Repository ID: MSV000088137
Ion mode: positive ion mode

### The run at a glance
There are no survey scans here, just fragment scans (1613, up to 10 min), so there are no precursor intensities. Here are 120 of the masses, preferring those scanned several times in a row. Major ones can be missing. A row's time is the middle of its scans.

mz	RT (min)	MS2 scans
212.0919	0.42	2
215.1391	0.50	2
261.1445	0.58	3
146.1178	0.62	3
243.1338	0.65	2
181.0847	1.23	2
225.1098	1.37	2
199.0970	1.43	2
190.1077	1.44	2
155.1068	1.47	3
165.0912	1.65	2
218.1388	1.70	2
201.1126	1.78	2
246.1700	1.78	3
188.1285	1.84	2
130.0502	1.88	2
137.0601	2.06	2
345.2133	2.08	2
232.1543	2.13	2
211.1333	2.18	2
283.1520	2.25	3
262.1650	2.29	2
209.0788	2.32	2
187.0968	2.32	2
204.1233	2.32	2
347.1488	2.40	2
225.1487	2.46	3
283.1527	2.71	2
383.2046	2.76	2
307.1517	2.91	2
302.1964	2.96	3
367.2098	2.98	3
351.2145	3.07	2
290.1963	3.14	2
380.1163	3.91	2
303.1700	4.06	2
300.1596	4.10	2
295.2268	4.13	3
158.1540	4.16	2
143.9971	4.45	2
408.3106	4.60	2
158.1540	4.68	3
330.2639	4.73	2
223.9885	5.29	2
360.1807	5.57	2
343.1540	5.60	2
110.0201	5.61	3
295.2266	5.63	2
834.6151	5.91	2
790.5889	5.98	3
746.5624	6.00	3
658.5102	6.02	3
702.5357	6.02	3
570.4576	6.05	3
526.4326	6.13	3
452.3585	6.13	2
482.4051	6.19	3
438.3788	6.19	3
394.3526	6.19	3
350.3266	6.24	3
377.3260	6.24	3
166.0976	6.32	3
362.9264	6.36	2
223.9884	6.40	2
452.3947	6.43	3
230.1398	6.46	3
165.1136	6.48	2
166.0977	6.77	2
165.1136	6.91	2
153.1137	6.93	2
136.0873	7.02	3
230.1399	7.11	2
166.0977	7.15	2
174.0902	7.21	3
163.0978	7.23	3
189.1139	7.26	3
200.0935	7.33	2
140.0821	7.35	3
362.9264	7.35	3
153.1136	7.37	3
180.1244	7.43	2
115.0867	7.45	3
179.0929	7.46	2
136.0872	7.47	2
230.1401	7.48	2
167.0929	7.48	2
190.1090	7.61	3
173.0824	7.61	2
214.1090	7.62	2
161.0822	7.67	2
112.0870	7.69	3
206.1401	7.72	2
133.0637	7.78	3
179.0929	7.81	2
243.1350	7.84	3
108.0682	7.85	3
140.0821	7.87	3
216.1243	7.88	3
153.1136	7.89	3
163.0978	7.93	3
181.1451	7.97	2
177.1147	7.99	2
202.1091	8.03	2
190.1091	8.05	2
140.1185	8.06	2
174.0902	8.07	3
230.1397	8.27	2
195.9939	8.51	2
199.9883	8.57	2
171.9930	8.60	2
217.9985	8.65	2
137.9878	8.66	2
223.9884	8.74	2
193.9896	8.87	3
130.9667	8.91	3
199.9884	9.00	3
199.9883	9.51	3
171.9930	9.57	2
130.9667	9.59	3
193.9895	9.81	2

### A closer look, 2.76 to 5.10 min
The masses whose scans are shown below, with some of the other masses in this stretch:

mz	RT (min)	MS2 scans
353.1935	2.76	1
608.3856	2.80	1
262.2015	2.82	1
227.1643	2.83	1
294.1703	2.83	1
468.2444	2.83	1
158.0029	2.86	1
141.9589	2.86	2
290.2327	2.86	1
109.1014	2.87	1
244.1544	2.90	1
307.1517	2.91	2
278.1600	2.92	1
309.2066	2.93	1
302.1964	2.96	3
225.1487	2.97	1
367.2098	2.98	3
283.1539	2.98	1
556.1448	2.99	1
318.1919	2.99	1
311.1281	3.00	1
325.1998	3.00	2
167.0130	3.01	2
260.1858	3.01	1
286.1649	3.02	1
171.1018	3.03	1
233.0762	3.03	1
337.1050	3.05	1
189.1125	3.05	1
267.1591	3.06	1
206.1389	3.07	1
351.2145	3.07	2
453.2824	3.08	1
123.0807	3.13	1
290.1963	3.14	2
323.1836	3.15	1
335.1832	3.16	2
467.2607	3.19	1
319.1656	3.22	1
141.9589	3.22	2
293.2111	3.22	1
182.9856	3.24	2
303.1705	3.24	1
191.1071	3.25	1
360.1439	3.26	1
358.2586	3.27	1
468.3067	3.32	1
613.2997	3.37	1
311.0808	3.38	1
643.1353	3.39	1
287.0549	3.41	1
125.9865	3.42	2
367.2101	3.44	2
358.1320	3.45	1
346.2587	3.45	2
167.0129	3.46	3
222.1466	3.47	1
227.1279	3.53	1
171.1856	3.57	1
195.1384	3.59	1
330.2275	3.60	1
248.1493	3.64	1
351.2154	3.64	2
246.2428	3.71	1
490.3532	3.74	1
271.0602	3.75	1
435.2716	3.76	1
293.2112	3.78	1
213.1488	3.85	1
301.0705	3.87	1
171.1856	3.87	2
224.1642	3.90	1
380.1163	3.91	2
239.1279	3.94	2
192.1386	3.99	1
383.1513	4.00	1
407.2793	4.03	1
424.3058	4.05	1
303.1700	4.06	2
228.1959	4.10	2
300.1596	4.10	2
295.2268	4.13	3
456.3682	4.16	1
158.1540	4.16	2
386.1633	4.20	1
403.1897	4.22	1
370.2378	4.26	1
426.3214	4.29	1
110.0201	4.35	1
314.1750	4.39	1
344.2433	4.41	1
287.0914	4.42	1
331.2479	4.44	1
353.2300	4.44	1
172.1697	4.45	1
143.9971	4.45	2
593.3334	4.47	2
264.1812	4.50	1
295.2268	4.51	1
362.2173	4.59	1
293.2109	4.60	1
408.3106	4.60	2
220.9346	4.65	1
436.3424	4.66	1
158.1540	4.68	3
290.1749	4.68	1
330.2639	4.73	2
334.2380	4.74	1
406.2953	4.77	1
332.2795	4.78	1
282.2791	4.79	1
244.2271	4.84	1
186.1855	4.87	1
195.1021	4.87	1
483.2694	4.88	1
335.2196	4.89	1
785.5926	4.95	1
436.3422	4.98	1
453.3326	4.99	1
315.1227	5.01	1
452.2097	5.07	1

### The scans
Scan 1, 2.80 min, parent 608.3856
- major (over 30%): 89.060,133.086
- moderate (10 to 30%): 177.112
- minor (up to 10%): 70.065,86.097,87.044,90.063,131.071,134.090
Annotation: Level 3: C26H54O14 | [M+NH4]+ | HO-PEG13-OH or isomer | OCCOCCOCCOCCOCCOCCOCCOCCOCCOCCOCCOCCOCCO.
Fragment ions:
  177.112 = C8H17O4+
  133.086 = C6H13O3+
  89.060 = C4H9O2+
  87.044 = C4H7O2+

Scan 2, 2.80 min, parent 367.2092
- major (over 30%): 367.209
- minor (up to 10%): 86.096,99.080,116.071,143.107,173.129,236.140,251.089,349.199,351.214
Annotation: Precursor loses H2O to 349.199. Formula candidates: C16H27N6O4+ 0.79. If right, neutral C16H26N6O4, [M+H]+. Under C16H27N6O4+: peaks explained: 349.199 C16H25N6O3+, 251.089 C9H11N6O3+, 236.140 C12H18N3O2+, 173.129 C8H17N2O2+, 143.107 C8H15O2+, 116.071 C5H10NO2+, 99.080 C6H11O+, 86.096 C5H12N+.

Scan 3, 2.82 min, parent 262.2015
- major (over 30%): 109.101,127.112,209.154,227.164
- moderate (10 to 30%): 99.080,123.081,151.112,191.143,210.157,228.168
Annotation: Likely formula C13H24O4 ([M+NH4]+, ion C13H28NO4+).
Chance of each structure for C13H24O4 [M+NH4]+:
  CC(=O)CCC(O)C1(C)CCC(C(C)(C)O)O1: 11%
  none of these: 89%
Fragment ions:
  227.164 = C13H23O3+ (H2O + NH3 lost)
  209.154 = C13H21O2+ (2 H2O + NH3 lost)
  191.143 = C13H19O+
  151.112 = C10H15O+
  127.112 = C8H15O+
  123.081 = C8H11O+
  109.101 = C8H13+
  99.080 = C6H11O+

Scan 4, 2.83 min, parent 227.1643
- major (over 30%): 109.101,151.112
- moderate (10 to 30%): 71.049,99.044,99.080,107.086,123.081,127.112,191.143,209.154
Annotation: Appears at about the same time as scan 3, and the two masses fit one molecule, C13H24O4, as [M+NH4]+ there and [M+H-H2O]+ here. So this ion is probably C13H23O3+.
Fragment ions:
  209.154 = C13H21O2+ (H2O lost)
  191.143 = C13H19O+ (2 H2O lost)
  151.112 = C10H15O+ (C3H8O2 lost)
  127.112 = C8H15O+
  123.081 = C8H11O+
  109.101 = C8H13+
  107.086 = C8H11+
  99.080 = C6H11O+
  99.044 = C5H7O2+
  71.049 = C4H7O+

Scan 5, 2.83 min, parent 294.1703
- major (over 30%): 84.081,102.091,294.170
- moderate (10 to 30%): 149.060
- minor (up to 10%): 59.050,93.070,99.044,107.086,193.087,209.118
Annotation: Composition C16H24NO4+; not identified further.
Fragment ions:
  294.170 = precursor
  209.118 = C12H17O3+ (C4H7NO lost)
  193.087 = C11H13O3+
  149.060 = C9H9O2+
  107.086 = C8H11+
  102.091 = C5H12NO+
  99.044 = C5H7O2+
  93.070 = C7H9+
  84.081 = C5H10N+
  59.050 = C3H7O+

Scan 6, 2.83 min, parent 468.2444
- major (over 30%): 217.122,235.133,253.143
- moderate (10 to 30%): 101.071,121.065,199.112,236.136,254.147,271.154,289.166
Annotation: Likely formula C20H34O11 ([M+NH4]+, ion C20H38NO11+).
Fragment ions:
  289.166 = C14H25O6+
  271.154 = C14H23O5+
  253.143 = C14H21O4+
  235.133 = C14H19O3+
  217.122 = C14H17O2+
  199.112 = C14H15O+
  121.065 = C8H9O+

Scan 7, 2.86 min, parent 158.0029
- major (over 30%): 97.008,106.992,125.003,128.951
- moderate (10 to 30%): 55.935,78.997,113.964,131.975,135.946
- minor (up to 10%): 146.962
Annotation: Probably not a sample metabolite as such: iron adduct ion, FeC5H10O2+. A better scan would help confirm this.

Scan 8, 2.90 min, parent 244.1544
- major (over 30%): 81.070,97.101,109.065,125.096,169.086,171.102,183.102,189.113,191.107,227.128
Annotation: Composition C12H22NO4+; not identified further.
Fragment ions:
  227.128 = C12H19O4+ (NH3 lost)
  191.107 = C12H15O2+ (2 H2O + NH3 lost)
  189.113 = C9H17O4+ (C3H5N lost)
  183.102 = C10H15O3+ (C2H7NO lost)
  171.102 = C9H15O3+ (C3H7NO lost)
  169.086 = C9H13O3+ (C3H9NO lost)
  125.096 = C8H13O+
  109.065 = C7H9O+
  97.101 = C7H13+
  81.070 = C6H9+

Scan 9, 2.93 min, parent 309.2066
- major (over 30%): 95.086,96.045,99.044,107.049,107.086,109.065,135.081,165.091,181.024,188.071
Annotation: Tentative composition C18H29O4+.
Fragment ions:
  165.091 = C10H13O2+
  135.081 = C9H11O+
  109.065 = C7H9O+
  107.086 = C8H11+
  107.049 = C7H7O+
  99.044 = C5H7O2+
  95.086 = C7H11+

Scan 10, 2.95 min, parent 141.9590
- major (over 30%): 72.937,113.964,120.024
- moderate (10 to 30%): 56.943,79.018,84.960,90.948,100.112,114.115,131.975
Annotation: Probably not a sample metabolite as such: iron adduct ion, FeC3H4NO2+.

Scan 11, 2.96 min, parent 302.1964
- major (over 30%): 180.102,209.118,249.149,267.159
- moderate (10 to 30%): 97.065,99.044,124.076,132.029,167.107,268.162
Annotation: Composition C15H28NO5+; not identified further.
Fragment ions:
  267.159 = C15H23O4+ (H2O + NH3 lost)
  249.149 = C15H21O3+ (2 H2O + NH3 lost)
  209.118 = C12H17O3+
  167.107 = C10H15O2+
  99.044 = C5H7O2+
  97.065 = C6H9O+

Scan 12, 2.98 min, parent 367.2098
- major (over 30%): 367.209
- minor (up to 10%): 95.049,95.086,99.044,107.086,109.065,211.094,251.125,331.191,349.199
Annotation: Precursor loses H2O to 349.199. Fragments with one fitting formula: 109.065 C7H9O+, 107.086 C8H11+, 99.044 C5H7O2+, 95.086 C7H11+, 95.049 C6H7O+.

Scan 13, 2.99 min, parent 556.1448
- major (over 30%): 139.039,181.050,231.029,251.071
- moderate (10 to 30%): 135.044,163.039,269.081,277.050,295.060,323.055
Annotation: Likely formula C27H22O12 ([M+NH4]+, ion C27H26NO12+).
Chance of each structure for C27H22O12 [M+NH4]+:
  Lithospermic acid, O=C(C=Cc1ccc(O)c2c1C(C(=O)O)C(c1ccc(O)c(O)c1)O2)OC(Cc1ccc(O)c(O)c1)C(=O)O: 8%
  O=C(OC(Cc1ccc(O)c(O)c1)C(=O)O)C1=Cc2cc(O)c(O)cc2C(c2ccc(O)c(O)c2)C1C(=O)O: 7%
  O=C(O)C=Cc1ccc(O)c(O)c1C(=Cc1ccc(O)c(O)c1)C(=O)OC(Cc1ccc(O)c(O)c1)C(=O)O: 5%
  O=C(O)C=Cc1ccc(O)c2c1C(C(=O)OC(Cc1ccc(O)c(O)c1)C(=O)O)C(c1ccc(O)c(O)c1)O2: 4%
  O=C(O)C=Cc1cc(O)c2c(c1)C(C(=O)OC(Cc1ccc(O)c(O)c1)C(=O)O)C(c1ccc(O)c(O)c1)O2: 3%
  none of these: 73%
Fragment ions:
  323.055 = C18H11O6+
  295.060 = C17H11O5+
  277.050 = C17H9O4+
  269.081 = C16H13O4+
  251.071 = C16H11O3+
  231.029 = C12H7O5+
  181.050 = C9H9O4+
  163.039 = C9H7O3+
  139.039 = C7H7O3+
  135.044 = C8H7O2+

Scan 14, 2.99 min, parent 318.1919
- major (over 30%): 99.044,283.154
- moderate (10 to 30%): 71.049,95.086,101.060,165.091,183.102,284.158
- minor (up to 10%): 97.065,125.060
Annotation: Likely formula C15H24O6 ([M+NH4]+, ion C15H28NO6+).
Fragment ions:
  283.154 = C15H23O5+ (H2O + NH3 lost)
  183.102 = C10H15O3+
  165.091 = C10H13O2+
  125.060 = C7H9O2+
  101.060 = C5H9O2+
  99.044 = C5H7O2+
  97.065 = C6H9O+
  95.086 = C7H11+
  71.049 = C4H7O+

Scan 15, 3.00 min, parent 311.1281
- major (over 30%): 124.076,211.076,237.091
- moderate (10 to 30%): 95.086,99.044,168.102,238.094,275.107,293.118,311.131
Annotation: Likely formula C19H18O4 ([M+H]+, ion C19H19O4+).
Chance of each structure for C19H18O4 [M+H]+:
  O=C1C=CCCc2ccc(O)c(c2)-c2cc(ccc2O)CC1O: 4%
  O=C1Cc2ccc(O)c(c2)-c2cc(ccc2O)CCCC2OC12: 4%
  O=C1CCc2ccc(O)c(c2)-c2cc(ccc2O)CCC2OC12: 4%
  O=C1C=CC(O)Cc2ccc(O)c(c2)-c2cc(ccc2O)CC1: 3%
  none of these: 85%
Fragment ions:
  311.131 = precursor
  293.118 = C19H17O3+ (H2O lost)
  275.107 = C19H15O2+ (2 H2O lost)
  237.091 = C16H13O2+ (C3H6O2 lost)
  211.076 = C14H11O2+
  99.044 = C5H7O2+
  95.086 = C7H11+

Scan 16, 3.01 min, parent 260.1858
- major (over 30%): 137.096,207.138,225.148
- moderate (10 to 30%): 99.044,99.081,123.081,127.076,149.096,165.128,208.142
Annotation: Likely formula C13H22O4 ([M+NH4]+, ion C13H26NO4+).
Fragment ions:
  225.148 = C13H21O3+ (H2O + NH3 lost)
  207.138 = C13H19O2+ (2 H2O + NH3 lost)
  165.128 = C11H17O+
  149.096 = C10H13O+
  137.096 = C9H13O+
  127.076 = C7H11O2+
  123.081 = C8H11O+
  99.081 = C6H11O+
  99.044 = C5H7O2+

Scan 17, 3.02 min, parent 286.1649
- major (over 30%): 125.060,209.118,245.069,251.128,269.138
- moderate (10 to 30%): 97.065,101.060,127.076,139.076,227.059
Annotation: Composition C14H24NO5+; not identified further.
Fragment ions:
  269.138 = C14H21O5+ (NH3 lost)
  251.128 = C14H19O4+ (H2O + NH3 lost)
  209.118 = C12H17O3+ (C2H7NO2 lost)
  139.076 = C8H11O2+
  127.076 = C7H11O2+
  125.060 = C7H9O2+
  101.060 = C5H9O2+
  97.065 = C6H9O+

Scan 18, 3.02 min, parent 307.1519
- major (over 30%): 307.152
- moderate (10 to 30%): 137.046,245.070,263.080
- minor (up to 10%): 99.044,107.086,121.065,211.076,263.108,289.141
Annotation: Tentative composition C15H24NaO5+. A better scan would help confirm this.

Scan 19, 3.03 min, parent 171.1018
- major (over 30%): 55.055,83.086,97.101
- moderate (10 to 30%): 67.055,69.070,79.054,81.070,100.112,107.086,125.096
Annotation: Composition C9H15O3+; not identified further. Likely class: Lactones.
Fragment ions:
  125.096 = C8H13O+ (CH2O2 lost)
  107.086 = C8H11+ (CH2O2 + H2O lost)
  97.101 = C7H13+ (C2H2O3 lost)
  83.086 = C6H11+ (C3H4O3 lost)
  81.070 = C6H9+ (C3H6O3 lost)
  79.054 = C6H7+ (C3H8O3 lost)
  69.070 = C5H9+
  67.055 = C5H7+
  55.055 = C4H7+

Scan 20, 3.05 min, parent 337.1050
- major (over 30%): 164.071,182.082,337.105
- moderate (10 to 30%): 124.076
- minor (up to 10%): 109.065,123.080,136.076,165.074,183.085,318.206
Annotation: Tentative composition C15H22KO6+. Another ion of the same compound would help confirm this. Some main peaks are unassigned, so the spectrum may be mixed.

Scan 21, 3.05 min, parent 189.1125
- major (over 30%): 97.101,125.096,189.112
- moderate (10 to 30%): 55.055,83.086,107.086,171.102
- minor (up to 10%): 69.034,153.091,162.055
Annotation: Level 2: Azelaic acid | C9H16O4 | [M+H]+ | O=C(O)CCCCCCCC(=O)O In shorthand, FA 9:1;O2. Belongs to Lipids and lipid-like molecules > Fatty Acyls.
Fragment ions:
  189.112 = precursor
  171.102 = C9H15O3+ (H2O lost)
  153.091 = C9H13O2+ (2 H2O lost)
  125.096 = C8H13O+ (CH2O2 + H2O lost)
  107.086 = C8H11+
  97.101 = C7H13+ (C2H4O4 lost)
  83.086 = C6H11+
  69.034 = C4H5O+
  55.055 = C4H7+

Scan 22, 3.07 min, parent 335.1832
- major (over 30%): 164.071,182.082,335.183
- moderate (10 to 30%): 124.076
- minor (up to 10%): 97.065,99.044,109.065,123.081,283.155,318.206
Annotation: Tentative composition C17H28NaO5+. Another ion of the same compound would help confirm this. Some main peaks are unassigned, so the spectrum may be mixed.

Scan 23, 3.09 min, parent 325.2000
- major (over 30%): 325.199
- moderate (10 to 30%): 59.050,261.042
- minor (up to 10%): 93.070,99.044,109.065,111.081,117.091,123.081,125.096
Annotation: Fragments with one fitting formula: 125.096 C8H13O+, 123.081 C8H11O+, 117.091 C6H13O2+, 111.081 C7H11O+, 109.065 C7H9O+, 99.044 C5H7O2+, 93.070 C7H9+, 59.050 C3H7O+.

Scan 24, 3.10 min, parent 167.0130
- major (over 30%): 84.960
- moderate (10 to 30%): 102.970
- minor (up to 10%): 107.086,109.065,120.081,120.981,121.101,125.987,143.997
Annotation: Likely inorganic or metal-containing ion.

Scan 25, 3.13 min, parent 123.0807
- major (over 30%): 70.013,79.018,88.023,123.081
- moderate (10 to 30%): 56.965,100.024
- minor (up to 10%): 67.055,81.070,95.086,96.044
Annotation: Likely formula C8H10O ([M+H]+, ion C8H11O+).

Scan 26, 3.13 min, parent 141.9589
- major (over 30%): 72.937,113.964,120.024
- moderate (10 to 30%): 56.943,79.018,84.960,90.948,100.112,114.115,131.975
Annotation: Probably not a sample metabolite as such: iron adduct ion, FeC3H4NO2+.

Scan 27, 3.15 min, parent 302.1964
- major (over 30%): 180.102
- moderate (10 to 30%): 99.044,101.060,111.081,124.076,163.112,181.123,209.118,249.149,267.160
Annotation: Composition C15H28NO5+; not identified further.
Fragment ions:
  267.160 = C15H23O4+ (H2O + NH3 lost)
  249.149 = C15H21O3+ (2 H2O + NH3 lost)
  209.118 = C12H17O3+
  181.123 = C11H17O2+
  163.112 = C11H15O+
  111.081 = C7H11O+
  101.060 = C5H9O2+
  99.044 = C5H7O2+

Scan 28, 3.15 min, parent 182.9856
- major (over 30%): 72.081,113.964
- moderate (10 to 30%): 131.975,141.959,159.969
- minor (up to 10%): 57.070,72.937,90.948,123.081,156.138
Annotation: Probably not a sample metabolite as such: iron adduct ion, FeC5H7N2O2+.

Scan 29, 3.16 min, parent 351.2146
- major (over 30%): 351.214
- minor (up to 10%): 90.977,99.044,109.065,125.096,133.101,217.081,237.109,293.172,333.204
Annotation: Likely formula C18H32O5 ([M+Na]+, ion C18H32NaO5+). A better scan would help confirm this.
Fragment ions:
  351.214 = precursor
  333.204 = C18H30NaO4+ (H2O lost)
  293.172 = C15H26NaO4+ (C3H6O lost)
  237.109 = C11H18NaO4+
  133.101 = C10H13+
  125.096 = C8H13O+
  109.065 = C7H9O+
  99.044 = C5H7O2+

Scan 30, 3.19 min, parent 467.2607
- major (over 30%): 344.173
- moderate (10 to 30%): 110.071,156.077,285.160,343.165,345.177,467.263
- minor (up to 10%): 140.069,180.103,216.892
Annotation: Formula candidates: C21H35N6O6+ 0.52. If right, neutral C21H34N6O6, [M+H]+. Under C21H35N6O6+: assigned product ions: 343.165 C19H23N2O4+, 285.160 C17H21N2O2+, 156.077 C6H10N3O2+, 110.071 C5H8N3+.

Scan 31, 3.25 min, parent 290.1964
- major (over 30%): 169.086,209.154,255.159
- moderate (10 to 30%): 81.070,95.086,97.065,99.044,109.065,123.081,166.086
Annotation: Likely formula C14H24O5 ([M+NH4]+, ion C14H28NO5+).
Fragment ions:
  255.159 = C14H23O4+ (H2O + NH3 lost)
  209.154 = C13H21O2+
  123.081 = C8H11O+
  109.065 = C7H9O+
  99.044 = C5H7O2+
  97.065 = C6H9O+
  95.086 = C7H11+
  81.070 = C6H9+

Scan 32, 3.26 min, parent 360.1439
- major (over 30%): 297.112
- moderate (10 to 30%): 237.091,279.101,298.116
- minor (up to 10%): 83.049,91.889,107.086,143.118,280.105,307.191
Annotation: Tentative composition C19H22NO6+. Another ion of the same compound would help confirm this.
Fragment ions:
  297.112 = C18H17O4+ (CH5NO2 lost)
  279.101 = C18H15O3+
  237.091 = C16H13O2+
  107.086 = C8H11+
  83.049 = C5H7O+

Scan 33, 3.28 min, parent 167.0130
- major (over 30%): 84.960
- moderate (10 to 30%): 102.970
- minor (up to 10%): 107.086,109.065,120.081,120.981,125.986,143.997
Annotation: Likely inorganic or metal-containing ion.

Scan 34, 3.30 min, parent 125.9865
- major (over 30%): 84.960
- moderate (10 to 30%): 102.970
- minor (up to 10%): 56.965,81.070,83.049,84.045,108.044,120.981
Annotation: Probably not a sample metabolite as such: calcium adduct ion, CaC3H4NO2+.

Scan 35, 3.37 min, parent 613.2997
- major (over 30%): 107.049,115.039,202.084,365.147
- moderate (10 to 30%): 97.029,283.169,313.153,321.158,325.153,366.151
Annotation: Fragments with one fitting formula: 115.039 C5H7O3+, 107.049 C7H7O+, 97.029 C5H5O2+.

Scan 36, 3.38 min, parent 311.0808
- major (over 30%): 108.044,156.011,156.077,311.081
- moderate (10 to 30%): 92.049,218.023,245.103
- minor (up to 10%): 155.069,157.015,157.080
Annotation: C12H14N4O4S, seen as [M+H]+. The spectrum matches Sulfadimethoxine, COc1cc(NS(=O)(=O)c2ccc(N)cc2)nc(OC)n1 (MSI level 2). The isomer Sulfadoxine (COc1ncnc(NS(=O)(=O)c2ccc(N)cc2)c1OC) fits about as well. Compound class: Benzene and substituted derivatives.
Fragment ions:
  311.081 = precursor
  245.103 = C12H13N4O2+ (H2O2S lost)
  218.023 = C6H8N3O4S+ (C6H7N lost)
  156.077 = C6H10N3O2+
  156.011 = C6H6NO2S+
  108.044 = C6H6NO+
  92.049 = C6H6N+

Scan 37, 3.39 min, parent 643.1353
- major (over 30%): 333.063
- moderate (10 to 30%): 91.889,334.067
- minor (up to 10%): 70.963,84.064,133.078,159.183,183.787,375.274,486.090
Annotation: Appears at about the same time as scan 36, and the two masses fit one molecule, C12H14N4O4S, as [M+H]+ there and [2M+Na]+ here. Tentatively Sulfadimethoxine, COc1cc(NS(=O)(=O)c2ccc(N)cc2)nc(OC)n1 (C12H14N4O4S, [2M+Na]+). Likely class: Benzene and substituted derivatives. Another ion of the same compound would help confirm this.
Fragment ions:
  486.090 = C21H20N5O5S2+

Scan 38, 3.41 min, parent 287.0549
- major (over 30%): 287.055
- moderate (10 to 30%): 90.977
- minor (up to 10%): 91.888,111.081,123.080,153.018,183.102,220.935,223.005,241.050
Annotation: Tentative composition C15H11O6+.

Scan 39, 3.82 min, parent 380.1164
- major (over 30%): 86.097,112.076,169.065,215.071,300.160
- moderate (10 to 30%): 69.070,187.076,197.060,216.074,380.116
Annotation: Likely formula C18H21NO6S ([M+H]+, ion C18H22NO6S+).
Chance of each structure for C18H21NO6S [M+H]+:
  O=C(C=CC=CC=Cc1ccc(OS(=O)(=O)O)c(O)c1)N1CCCCC1 (in silico): 5%
  O=C(C=CC=CC=Cc1ccc(O)c(OS(=O)(=O)O)c1)N1CCCCC1 (in silico): 5%
  none of these: 90%
Fragment ions:
  380.116 = precursor
  300.160 = C18H22NO3+ (SO3 lost)
  215.071 = C13H11O3+
  197.060 = C13H9O2+
  187.076 = C12H11O2+
  169.065 = C12H9O+
  112.076 = C6H10NO+
  86.097 = C5H12N+
  69.070 = C5H9+

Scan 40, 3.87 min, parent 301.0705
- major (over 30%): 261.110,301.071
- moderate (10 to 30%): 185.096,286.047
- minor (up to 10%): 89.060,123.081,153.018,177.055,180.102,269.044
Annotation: Tentative composition C16H13O6+.

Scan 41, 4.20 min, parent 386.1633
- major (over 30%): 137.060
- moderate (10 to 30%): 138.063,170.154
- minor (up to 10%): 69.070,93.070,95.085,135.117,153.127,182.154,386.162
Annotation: Formula candidates: C18H28NO6S+ 0.71; C21H25ClN3O2+ 0.18. If right, neutral C18H27NO6S, [M+H]+. Under C18H28NO6S+: fragment formulas: 170.154 C10H20NO+, 137.060 C8H9O2+, 135.117 C10H15+, 95.085 C7H11+.

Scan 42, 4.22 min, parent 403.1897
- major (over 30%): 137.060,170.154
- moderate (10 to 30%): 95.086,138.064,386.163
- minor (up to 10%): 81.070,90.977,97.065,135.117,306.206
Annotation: Precursor loses NH3 to 386.163. Formula candidates: C18H31N2O6S+ 0.89. Under C18H31N2O6S+: fragment formulas: 386.163 C18H28NO6S+, 306.206 C18H28NO3+, 170.154 C10H20NO+, 137.060 C8H9O2+, 135.117 C10H15+, 97.065 C6H9O+, 95.086 C7H11+, 81.070 C6H9+.

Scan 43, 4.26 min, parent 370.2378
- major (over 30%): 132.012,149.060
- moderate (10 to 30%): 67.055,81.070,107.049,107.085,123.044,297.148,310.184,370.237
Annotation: Tentative composition C23H32NO3+.
Fragment ions:
  370.237 = precursor
  297.148 = C19H21O3+ (C4H11N lost)
  149.060 = C9H9O2+
  123.044 = C7H7O2+
  107.085 = C8H11+
  107.049 = C7H7O+
  81.070 = C6H9+
  67.055 = C5H7+

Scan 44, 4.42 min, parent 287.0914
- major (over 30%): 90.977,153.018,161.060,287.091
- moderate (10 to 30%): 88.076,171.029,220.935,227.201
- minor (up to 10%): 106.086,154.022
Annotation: Tentatively isosakuranetin, COc1ccc(C2CC(=O)c3c(O)cc(O)cc3O2)cc1 or a related isomer (C16H14O5, [M+H]+).
Chance of each structure for C16H14O5 [M+H]+:
  isosakuranetin, COc1ccc(C2CC(=O)c3c(O)cc(O)cc3O2)cc1: 35%
  COc1cccc(C2CC(=O)c3c(O)cc(O)cc3O2)c1: 4%
  Methyl-naringenin, CC1(c2ccc(O)cc2)CC(=O)c2c(O)cc(O)cc2O1: 4%
  none of these: 57%
Fragment ions:
  287.091 = precursor
  171.029 = C7H7O5+
  161.060 = C10H9O2+
  153.018 = C7H5O4+

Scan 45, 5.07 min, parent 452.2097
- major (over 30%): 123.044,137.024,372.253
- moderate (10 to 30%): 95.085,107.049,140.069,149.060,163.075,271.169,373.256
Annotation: Precursor loses SO3 to 372.253. Formula candidates: C23H34NO6S+ 0.61. Under C23H34NO6S+: assigned ions: 372.253 C23H34NO3+, 271.169 C18H23O2+, 163.075 C10H11O2+, 149.060 C9H9O2+, 137.024 C7H5O3+, 123.044 C7H7O2+, 107.049 C7H7O+, 95.085 C7H11+.

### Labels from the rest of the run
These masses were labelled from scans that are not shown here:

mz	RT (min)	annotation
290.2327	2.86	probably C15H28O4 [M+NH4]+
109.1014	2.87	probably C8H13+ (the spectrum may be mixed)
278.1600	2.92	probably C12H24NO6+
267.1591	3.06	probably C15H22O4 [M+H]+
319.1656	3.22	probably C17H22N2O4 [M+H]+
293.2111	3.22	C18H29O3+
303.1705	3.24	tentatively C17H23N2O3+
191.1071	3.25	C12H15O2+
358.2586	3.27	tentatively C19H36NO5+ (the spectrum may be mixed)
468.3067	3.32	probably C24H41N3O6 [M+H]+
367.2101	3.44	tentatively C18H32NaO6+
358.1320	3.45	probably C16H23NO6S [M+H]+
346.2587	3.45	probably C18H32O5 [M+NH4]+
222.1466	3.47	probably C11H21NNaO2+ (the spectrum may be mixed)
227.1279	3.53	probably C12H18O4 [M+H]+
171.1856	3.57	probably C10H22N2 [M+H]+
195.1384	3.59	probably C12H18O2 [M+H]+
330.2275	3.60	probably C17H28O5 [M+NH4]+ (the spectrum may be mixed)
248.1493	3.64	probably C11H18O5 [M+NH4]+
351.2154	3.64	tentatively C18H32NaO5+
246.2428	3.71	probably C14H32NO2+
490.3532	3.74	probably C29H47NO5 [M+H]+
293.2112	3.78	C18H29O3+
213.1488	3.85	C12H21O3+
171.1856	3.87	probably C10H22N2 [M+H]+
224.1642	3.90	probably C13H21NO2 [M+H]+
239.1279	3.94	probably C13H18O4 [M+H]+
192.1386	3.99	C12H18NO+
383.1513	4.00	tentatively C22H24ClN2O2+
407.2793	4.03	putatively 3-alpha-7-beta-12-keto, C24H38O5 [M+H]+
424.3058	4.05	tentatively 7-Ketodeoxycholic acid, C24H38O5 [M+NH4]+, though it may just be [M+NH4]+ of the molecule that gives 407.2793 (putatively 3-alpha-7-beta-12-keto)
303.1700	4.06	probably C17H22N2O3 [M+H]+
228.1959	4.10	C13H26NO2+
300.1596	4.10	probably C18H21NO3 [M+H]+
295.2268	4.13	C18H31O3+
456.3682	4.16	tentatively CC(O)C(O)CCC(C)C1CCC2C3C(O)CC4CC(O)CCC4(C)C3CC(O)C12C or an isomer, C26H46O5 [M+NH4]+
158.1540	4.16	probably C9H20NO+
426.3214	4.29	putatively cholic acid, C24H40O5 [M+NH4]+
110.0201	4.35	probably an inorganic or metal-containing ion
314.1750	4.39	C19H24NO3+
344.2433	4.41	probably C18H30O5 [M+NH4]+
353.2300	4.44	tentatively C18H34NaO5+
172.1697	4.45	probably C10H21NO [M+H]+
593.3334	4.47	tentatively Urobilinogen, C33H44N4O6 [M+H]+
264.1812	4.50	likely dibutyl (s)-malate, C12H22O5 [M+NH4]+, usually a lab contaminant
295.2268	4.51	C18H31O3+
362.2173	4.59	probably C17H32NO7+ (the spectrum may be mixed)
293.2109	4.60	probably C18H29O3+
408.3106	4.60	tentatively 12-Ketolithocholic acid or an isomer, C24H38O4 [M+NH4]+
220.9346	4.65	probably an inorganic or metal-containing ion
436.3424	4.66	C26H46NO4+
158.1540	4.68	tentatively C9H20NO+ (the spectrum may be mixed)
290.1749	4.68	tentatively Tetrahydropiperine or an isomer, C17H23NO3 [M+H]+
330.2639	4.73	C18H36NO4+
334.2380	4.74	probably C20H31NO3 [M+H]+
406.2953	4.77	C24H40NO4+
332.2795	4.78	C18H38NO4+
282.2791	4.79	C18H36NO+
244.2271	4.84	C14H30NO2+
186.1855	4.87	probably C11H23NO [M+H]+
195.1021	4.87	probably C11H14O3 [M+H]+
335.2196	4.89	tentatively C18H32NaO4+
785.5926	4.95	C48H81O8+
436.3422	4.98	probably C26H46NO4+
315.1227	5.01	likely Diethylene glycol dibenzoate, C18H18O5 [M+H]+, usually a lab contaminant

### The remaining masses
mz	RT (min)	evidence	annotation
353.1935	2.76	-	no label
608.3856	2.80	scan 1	tentatively HO-PEG13-OH or an isomer, C26H54O14 [M+NH4]+, usually a lab contaminant
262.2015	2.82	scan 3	probably C13H24O4 [M+NH4]+
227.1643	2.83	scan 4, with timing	probably [M+H-H2O]+ of the molecule that gives 262.2015 (C13H24O4)
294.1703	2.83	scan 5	C16H24NO4+
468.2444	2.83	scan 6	probably C20H34O11 [M+NH4]+
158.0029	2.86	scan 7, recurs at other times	probably an iron adduct ion (perhaps background, or a peak's tail)
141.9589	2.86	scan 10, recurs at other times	probably an iron adduct ion (perhaps background, or a peak's tail)
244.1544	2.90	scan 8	C12H22NO4+
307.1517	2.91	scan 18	tentatively C15H24NaO5+
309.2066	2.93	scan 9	tentatively C18H29O4+
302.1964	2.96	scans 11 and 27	C15H28NO5+
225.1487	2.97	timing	probably [M+H-H2O]+ of the molecule that gives 260.1858 (C13H22O4)
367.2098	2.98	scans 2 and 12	no label
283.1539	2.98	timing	probably [M+H-H2O]+ of the molecule that gives 318.1919 (C15H24O6)
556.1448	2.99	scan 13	probably C27H22O12 [M+NH4]+
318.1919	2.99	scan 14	probably C15H24O6 [M+NH4]+
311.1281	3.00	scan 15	probably C19H18O4 [M+H]+
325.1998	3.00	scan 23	no label
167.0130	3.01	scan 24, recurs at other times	probably an inorganic or metal-containing ion (perhaps background, or a peak's tail)
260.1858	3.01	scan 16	probably C13H22O4 [M+NH4]+
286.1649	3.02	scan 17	C14H24NO5+
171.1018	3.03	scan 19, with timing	probably [M+H-H2O]+ of the molecule that gives 189.1125 (putatively Azelaic acid)
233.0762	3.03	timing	probably [M+2Na-H]+ of the molecule that gives 189.1125 (putatively Azelaic acid)
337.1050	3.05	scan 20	tentatively C15H22KO6+ (the spectrum may be mixed)
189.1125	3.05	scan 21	putatively Azelaic acid, C9H16O4 [M+H]+
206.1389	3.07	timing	probably [M+NH4]+ of the molecule that gives 189.1125 (putatively Azelaic acid)
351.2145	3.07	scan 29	probably C18H32O5 [M+Na]+
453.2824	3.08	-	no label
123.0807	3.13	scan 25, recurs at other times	probably C8H10O [M+H]+ (perhaps background, or a peak's tail)
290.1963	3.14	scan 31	probably C14H24O5 [M+NH4]+
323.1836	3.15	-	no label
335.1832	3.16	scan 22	tentatively C17H28NaO5+ (the spectrum may be mixed)
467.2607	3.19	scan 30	no label
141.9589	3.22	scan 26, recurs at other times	probably an iron adduct ion (perhaps background, or a peak's tail)
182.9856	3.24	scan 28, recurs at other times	probably an iron adduct ion (perhaps background, or a peak's tail)
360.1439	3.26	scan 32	tentatively C19H22NO6+
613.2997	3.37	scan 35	no label
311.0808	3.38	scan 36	putatively Sulfadimethoxine or an isomer, C12H14N4O4S [M+H]+, often an added standard
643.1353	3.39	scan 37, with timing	probably [2M+Na]+ of the molecule that gives 311.0808 (putatively Sulfadimethoxine or an isomer), often an added standard
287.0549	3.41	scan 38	tentatively C15H11O6+
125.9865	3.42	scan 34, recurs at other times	probably a calcium adduct ion (perhaps background, or a peak's tail)
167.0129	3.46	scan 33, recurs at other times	probably an inorganic or metal-containing ion (perhaps background, or a peak's tail)
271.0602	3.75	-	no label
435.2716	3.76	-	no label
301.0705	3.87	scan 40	tentatively C16H13O6+
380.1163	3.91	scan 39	probably C18H21NO6S [M+H]+
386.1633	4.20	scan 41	no label
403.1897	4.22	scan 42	no label
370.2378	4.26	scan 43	tentatively C23H32NO3+
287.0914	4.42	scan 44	tentatively isosakuranetin or an isomer, C16H14O5 [M+H]+
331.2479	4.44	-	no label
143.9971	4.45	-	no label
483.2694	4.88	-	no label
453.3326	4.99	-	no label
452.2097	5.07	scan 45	no label

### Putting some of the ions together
- At 2.82 min, 2 masses probably come from one molecule, C13H24O4: 262.2015 [M+NH4]+ and 227.1643 [M+H-H2O]+.
- At 2.99 min, 2 masses probably come from one molecule, C15H24O6: 318.1919 [M+NH4]+ and 283.1539 [M+H-H2O]+.
- At 3.01 min, 2 masses probably come from one molecule, C13H22O4: 260.1858 [M+NH4]+ and 225.1487 [M+H-H2O]+.
- At 3.05 min, 4 masses probably come from one molecule, putatively Azelaic acid (C9H16O4): 189.1125 [M+H]+, 206.1389 [M+NH4]+, 171.1018 [M+H-H2O]+ and 233.0762 [M+2Na-H]+.
- At 3.38 min, 2 masses probably come from one molecule, putatively Sulfadimethoxine or an isomer (C12H14N4O4S), often an added standard: 311.0808 [M+H]+ and 643.1353 [2M+Na]+.